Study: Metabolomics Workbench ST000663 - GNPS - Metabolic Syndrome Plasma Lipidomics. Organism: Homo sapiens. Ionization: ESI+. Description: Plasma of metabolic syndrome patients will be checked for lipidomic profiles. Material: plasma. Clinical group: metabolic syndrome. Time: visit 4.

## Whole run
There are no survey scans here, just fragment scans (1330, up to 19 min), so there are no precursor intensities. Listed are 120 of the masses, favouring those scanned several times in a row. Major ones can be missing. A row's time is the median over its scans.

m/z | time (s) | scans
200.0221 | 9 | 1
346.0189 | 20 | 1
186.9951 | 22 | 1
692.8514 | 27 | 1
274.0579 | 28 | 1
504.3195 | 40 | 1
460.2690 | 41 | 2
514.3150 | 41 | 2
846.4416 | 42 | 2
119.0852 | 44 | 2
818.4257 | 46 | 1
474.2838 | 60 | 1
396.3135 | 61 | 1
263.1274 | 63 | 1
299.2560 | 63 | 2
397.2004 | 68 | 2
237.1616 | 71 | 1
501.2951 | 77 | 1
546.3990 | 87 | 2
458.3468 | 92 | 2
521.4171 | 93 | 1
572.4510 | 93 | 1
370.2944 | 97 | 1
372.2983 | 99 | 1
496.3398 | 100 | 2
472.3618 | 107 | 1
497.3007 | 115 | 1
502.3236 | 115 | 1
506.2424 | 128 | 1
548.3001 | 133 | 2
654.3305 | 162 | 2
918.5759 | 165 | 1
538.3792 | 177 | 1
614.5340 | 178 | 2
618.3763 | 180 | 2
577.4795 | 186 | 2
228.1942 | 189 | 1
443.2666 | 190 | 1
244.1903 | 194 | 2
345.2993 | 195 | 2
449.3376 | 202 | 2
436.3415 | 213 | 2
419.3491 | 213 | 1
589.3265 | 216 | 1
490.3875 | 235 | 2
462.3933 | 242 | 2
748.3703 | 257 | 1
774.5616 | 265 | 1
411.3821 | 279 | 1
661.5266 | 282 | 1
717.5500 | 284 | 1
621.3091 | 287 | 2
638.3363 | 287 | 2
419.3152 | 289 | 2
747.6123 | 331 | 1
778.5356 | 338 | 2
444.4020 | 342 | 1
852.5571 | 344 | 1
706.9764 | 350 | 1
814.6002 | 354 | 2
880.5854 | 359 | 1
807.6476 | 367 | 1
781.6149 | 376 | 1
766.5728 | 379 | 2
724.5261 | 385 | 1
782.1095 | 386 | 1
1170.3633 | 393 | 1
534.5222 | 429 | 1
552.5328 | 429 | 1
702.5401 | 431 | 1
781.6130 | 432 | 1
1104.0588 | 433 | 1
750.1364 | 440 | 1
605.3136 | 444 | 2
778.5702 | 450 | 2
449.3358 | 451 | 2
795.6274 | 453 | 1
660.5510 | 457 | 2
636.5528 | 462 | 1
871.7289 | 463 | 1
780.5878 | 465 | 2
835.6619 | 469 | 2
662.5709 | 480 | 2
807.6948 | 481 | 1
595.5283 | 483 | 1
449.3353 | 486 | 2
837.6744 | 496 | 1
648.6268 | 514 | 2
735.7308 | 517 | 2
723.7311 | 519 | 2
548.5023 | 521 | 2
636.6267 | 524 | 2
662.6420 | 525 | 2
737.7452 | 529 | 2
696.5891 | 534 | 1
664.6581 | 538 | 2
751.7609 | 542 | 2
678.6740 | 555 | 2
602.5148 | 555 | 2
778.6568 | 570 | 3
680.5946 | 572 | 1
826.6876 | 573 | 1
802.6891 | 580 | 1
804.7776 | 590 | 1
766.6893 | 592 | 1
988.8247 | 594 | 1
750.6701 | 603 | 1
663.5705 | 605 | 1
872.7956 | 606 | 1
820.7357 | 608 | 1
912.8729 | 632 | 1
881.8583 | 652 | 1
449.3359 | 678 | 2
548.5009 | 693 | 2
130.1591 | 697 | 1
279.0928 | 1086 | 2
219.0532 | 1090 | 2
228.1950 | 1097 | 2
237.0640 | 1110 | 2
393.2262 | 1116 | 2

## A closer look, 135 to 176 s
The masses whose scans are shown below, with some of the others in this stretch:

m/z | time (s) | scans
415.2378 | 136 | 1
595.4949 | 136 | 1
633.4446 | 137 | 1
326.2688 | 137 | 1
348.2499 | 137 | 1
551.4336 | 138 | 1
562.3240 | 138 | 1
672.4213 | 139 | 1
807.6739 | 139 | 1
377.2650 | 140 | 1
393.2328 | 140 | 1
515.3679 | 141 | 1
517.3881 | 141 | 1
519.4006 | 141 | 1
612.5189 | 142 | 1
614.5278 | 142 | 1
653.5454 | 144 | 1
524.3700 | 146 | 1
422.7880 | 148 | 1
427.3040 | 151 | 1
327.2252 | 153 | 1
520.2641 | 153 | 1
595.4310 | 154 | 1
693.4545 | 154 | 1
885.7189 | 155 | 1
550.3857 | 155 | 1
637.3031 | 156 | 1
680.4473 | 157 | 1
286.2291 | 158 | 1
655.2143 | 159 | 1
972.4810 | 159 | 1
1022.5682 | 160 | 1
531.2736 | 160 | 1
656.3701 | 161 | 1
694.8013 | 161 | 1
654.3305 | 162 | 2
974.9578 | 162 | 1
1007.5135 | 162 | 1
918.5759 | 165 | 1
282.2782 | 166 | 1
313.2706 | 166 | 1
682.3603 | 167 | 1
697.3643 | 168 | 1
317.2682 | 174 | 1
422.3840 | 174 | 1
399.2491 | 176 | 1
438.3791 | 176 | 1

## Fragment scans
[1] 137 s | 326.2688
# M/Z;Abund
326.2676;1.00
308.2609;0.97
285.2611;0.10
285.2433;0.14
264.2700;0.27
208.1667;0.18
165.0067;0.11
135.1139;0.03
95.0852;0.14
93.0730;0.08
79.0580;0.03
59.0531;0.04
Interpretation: Ion formula C19H36NO3+; adduct and structure open.
Peak assignments: 95.0852 C7H11+; 264.2700 C18H34N+ (CH2O3 lost); 285.2433 C17H33O3+ (C2H3N lost); 308.2609 C19H34NO2+ (H2O lost); 326.2676 C19H36NO3+ (precursor)

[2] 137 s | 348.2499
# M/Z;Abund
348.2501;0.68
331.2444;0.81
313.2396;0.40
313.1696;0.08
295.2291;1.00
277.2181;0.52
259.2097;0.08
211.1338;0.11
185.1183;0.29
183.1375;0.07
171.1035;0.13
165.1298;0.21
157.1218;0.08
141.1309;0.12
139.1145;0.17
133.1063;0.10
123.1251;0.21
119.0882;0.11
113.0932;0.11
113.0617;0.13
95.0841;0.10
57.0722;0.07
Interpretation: Tentative composition C19H35NNaO3+. Another ion of the same compound would help confirm this.
Peak assignments: 157.1218 C9H17O2+ (C10H18NNaO lost); 183.1375 C11H19O2+ (C8H16NNaO lost); 185.1183 C10H17O3+ (C9H18NNa lost); 211.1338 C12H19O3+ (C7H16NNa lost); 277.2181 C18H29O2+; 295.2291 C18H31O3+ (CH4NNa lost); 348.2501 C19H35NNaO3+ (precursor)

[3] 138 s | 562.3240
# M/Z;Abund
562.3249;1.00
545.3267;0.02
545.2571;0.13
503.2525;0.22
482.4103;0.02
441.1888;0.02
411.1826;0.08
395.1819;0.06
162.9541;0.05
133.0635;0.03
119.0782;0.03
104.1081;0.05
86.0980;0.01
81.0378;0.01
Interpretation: Tentative composition C26H54KNO7P+. The call may need more than this one scan.
Peak assignments: 104.1081 C5H14NO+; 503.2525 C23H45KO7P+ (C3H9N lost); 562.3249 C26H54KNO7P+ (precursor)

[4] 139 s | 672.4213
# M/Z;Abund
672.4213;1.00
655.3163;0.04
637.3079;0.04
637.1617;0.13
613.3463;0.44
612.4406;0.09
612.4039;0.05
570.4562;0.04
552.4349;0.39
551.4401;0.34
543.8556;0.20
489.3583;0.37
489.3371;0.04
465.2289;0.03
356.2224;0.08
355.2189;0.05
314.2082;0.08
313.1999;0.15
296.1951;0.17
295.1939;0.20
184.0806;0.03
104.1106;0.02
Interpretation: A weak lead: PC 25:1;O, C33H64NO9P, [M+Na]+.
Peak assignments: 184.0806 C5H14NO6+; 295.1939 C20H25NO+•; 613.3463 C30H55NaO9P+ (C3H9N lost); 672.4213 C33H64NNaO9P+ (precursor)

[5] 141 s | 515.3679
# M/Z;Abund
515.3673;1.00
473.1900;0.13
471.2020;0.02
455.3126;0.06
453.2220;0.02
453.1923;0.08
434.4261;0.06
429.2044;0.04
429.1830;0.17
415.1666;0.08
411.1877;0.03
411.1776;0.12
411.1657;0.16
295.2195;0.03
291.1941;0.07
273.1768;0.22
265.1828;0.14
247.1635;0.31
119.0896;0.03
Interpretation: Tentative composition C30H52NaO5+. This scan alone may not settle the call.

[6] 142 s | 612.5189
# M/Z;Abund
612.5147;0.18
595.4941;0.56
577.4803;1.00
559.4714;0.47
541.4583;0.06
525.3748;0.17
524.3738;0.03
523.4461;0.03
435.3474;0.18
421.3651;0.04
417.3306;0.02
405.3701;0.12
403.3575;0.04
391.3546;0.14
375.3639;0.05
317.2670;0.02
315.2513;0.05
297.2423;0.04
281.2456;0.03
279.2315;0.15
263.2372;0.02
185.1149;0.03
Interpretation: C36H70NO6+; most likely C36H66O6 as [M+NH4]+. No structure assigned.
Peak assignments: 279.2315 C18H31O2+; 315.2513 C18H35O4+; 375.3639 C26H47O+; 391.3546 C26H47O2+; 421.3651 C27H49O3+ (C9H21NO3 lost); 541.4583 C36H61O3+; 559.4714 C36H63O4+ (2 H2O + NH3 lost); 577.4803 C36H65O5+ (H2O + NH3 lost); 595.4941 C36H67O6+ (NH3 lost); 612.5147 C36H70NO6+ (precursor)

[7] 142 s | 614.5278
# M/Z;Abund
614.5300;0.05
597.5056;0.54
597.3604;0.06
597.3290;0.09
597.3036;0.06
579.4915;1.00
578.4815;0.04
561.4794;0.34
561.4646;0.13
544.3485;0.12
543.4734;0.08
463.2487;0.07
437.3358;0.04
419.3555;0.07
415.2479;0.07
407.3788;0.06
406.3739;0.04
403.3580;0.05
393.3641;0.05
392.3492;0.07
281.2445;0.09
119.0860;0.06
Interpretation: Neutral losses: NH3 to 597.5056, H2O + NH3 to 579.4915. By mass alone: 119.0860 C9H11+.

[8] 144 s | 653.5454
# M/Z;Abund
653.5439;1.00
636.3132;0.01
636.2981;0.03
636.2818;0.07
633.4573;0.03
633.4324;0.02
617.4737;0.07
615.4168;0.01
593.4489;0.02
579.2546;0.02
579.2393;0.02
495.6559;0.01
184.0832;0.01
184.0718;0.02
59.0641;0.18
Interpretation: Ion formula C38H73N2O6+; adduct and structure open. Another ion of the same compound would help confirm this.

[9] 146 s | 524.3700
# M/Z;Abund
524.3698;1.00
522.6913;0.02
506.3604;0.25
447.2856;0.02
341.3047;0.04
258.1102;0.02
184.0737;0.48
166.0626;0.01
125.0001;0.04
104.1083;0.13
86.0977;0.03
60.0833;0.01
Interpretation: [M+H]+ of LPC 18:0, C26H54NO7P (rule-based lipid annotation).
Peak assignments: 104.1083 C5H14NO+; 125.0001 C2H6O4P+; 184.0737 C5H15NO4P+; 341.3047 C21H41O3+ (C5H14NO4P lost); 506.3604 C26H53NO6P+ (H2O lost); 524.3698 C26H55NO7P+ (precursor)

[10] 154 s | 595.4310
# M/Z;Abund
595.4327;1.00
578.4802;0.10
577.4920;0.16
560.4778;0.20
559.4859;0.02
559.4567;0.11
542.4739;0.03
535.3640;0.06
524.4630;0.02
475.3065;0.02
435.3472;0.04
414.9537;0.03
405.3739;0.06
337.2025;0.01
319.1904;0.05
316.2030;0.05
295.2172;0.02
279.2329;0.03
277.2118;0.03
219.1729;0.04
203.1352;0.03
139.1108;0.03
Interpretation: Tentative composition C36H60NaO5+. Another ion of the same compound would help confirm this.

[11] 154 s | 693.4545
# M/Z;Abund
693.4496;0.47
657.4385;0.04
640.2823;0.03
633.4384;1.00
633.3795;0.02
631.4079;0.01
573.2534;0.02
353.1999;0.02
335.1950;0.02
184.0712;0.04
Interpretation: Tentative composition C37H66NaO10+.

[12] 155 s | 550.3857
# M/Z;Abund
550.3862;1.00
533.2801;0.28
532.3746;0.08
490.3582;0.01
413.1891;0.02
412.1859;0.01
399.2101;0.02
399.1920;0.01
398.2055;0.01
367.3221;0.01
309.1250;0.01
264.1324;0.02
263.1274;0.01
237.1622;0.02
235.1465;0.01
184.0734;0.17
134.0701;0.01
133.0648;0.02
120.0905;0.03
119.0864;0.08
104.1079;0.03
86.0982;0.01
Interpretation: Level 3: LPC 20:1 | C28H56NO7P | [M+H]+.
Peak assignments: 104.1079 C5H14NO+; 119.0864 C9H11+; 133.0648 C9H9O+; 184.0734 C5H15NO4P+; 237.1622 C11H26O3P+; 532.3746 C28H55NO6P+ (H2O lost); 550.3862 C28H57NO7P+ (precursor)

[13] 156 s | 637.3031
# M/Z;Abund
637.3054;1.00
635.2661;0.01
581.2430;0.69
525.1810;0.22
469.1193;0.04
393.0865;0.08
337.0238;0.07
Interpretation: Tentative composition C33H51O8P2+. Another ion of the same compound would help confirm this.
Peak assignments: 337.0238 C11H15O8P2+; 393.0865 C15H23O8P2+; 469.1193 C21H27O8P2+ (C12H24 lost); 525.1810 C25H35O8P2+ (C8H16 lost); 581.2430 C29H43O8P2+ (C4H8 lost); 637.3054 C33H51O8P2+ (precursor)

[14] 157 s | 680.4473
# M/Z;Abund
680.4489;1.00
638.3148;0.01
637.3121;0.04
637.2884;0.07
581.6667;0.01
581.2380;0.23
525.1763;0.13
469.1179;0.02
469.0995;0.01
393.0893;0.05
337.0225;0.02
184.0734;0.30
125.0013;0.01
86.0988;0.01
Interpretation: Tentative composition C34H67NO10P+.

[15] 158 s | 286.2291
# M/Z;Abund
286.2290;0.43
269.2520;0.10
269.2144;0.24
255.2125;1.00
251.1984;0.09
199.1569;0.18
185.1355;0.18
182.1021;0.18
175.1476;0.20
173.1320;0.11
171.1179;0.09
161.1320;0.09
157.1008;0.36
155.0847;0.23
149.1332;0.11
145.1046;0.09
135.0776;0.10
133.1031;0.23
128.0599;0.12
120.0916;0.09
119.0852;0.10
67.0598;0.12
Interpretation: By mass alone: 171.1179 C13H15+, 161.1320 C12H17+, 157.1008 C12H13+, 149.1332 C11H17+, 119.0852 C9H11+.

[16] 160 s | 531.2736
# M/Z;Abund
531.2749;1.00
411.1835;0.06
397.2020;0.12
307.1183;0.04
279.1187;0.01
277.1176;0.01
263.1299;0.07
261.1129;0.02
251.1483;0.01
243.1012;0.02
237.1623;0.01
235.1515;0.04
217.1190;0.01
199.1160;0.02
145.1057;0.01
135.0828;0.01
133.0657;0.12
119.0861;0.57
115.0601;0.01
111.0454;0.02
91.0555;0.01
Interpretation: Tentative composition C33H39O6+. Another ion of the same compound would help confirm this.
Peak assignments: 119.0861 C9H11+; 133.0657 C9H9O+; 243.1012 C15H15O3+; 261.1129 C15H17O4+; 263.1299 C15H19O4+; 307.1183 C16H19O6+; 397.2020 C24H29O5+ (C9H10O lost); 411.1835 C24H27O6+ (C9H12 lost); 531.2749 C33H39O6+ (precursor)

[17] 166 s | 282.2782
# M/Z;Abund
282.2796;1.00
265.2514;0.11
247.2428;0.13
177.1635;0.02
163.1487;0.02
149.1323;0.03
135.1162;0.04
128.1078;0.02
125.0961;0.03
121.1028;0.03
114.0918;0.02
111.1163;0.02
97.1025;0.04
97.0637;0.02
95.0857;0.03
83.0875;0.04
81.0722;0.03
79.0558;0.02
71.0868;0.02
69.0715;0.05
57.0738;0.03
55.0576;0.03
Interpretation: A weak lead: FA 18:1 amide, C18H35NO, [M+H]+.
Peak assignments: 95.0857 C7H11+ (C11H25NO lost); 111.1163 C8H15+ (C10H21NO lost); 114.0918 C6H12NO+ (C12H24 lost); 125.0961 C8H13O+ (C10H23N lost); 128.1078 C7H14NO+ (C11H22 lost); 135.1162 C10H15+; 149.1323 C11H17+; 247.2428 C18H31+ (H2O + NH3 lost); 265.2514 C18H33O+ (NH3 lost); 282.2796 C18H36NO+ (precursor)

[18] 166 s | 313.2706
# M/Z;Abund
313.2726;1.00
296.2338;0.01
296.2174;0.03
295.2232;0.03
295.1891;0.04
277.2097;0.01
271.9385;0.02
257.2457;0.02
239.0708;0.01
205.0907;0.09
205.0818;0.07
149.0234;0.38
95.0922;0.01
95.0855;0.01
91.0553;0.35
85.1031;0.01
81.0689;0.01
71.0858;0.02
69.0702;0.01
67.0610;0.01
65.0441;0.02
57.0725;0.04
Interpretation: By mass alone: 91.0553 C7H7+, 71.0858 C5H11+. Often a marker: 91.0553 (benzyl or tropylium); isomers are possible.

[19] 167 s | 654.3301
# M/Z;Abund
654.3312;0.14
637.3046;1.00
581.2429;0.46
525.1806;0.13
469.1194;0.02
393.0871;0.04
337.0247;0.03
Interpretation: Tentative composition C33H54NO8P2+.
Chance of each structure for C33H50O8P2 [M+NH4]+: CC(C)(C)c1ccc(OP2(=O)OCC3(CO2)COP(=O)(Oc2ccc(C(C)(C)C)cc2C(C)(C)C)OC3)c(C(C)(C)C)c1: 0.38; not listed: 0.62
Peak assignments: 525.1806 C25H35O8P2+ (C8H19N lost); 581.2429 C29H43O8P2+ (C4H11N lost); 637.3046 C33H51O8P2+ (NH3 lost); 654.3312 C33H54NO8P2+ (precursor)

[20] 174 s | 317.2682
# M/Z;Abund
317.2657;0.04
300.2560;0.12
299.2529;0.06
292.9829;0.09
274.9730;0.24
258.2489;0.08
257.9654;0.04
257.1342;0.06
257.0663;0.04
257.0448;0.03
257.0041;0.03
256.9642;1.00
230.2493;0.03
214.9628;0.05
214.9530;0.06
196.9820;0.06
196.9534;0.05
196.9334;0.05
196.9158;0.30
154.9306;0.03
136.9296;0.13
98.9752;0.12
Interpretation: Tentative composition C18H37O4+. Some main peaks are unassigned, so the spectrum may be mixed.

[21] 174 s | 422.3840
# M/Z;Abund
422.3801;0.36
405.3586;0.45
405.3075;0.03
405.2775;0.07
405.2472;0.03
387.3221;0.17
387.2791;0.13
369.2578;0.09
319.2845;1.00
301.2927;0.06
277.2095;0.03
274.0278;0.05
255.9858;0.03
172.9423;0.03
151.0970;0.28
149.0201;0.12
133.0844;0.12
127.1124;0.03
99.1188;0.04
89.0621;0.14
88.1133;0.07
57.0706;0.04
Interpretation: Neutral losses: NH3 to 405.3586. By mass alone: 88.1133 C5H14N+.

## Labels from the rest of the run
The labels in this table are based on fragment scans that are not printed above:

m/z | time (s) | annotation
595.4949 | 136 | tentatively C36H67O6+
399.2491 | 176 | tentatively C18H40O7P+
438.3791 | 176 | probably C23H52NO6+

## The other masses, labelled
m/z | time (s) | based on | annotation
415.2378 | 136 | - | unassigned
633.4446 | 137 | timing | probably [M+K]+ of the molecule that gives 612.5189 (C36H66O6)
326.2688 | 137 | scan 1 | C19H36NO3+
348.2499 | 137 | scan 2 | tentatively C19H35NNaO3+
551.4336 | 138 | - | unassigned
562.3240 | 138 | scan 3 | tentatively C26H54KNO7P+
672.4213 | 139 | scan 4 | tentatively PC 25:1;O, C33H64NO9P [M+Na]+
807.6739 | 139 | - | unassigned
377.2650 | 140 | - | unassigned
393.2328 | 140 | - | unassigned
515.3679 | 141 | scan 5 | tentatively C30H52NaO5+
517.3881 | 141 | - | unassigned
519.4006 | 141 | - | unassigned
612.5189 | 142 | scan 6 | probably C36H66O6 [M+NH4]+
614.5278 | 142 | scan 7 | unassigned
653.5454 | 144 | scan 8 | probably C38H73N2O6+
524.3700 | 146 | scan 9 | LPC 18:0, C26H54NO7P [M+H]+
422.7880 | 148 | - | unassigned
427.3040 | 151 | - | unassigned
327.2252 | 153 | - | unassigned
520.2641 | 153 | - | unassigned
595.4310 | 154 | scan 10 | tentatively C36H60NaO5+
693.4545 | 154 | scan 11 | tentatively C37H66NaO10+
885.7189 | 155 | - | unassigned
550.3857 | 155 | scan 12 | LPC 20:1, C28H56NO7P [M+H]+
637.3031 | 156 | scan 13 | tentatively C33H51O8P2+
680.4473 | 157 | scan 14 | tentatively C34H67NO10P+
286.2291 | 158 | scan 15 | unassigned
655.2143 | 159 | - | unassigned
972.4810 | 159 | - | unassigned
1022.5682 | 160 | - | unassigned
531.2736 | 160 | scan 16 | tentatively C33H39O6+
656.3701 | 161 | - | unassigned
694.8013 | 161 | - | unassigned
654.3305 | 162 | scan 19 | tentatively C33H54NO8P2+
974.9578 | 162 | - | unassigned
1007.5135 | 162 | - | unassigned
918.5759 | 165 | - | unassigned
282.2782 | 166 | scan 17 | tentatively FA 18:1 amide, C18H35NO [M+H]+, usually a lab contaminant
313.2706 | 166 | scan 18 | unassigned
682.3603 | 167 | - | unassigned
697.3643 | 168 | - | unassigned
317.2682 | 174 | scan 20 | tentatively C18H37O4+ (the spectrum may be mixed)
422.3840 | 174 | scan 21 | unassigned

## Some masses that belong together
- At 142 s, 2 masses probably come from one molecule, C36H66O6: 612.5189 [M+NH4]+ and 633.4446 [M+K]+.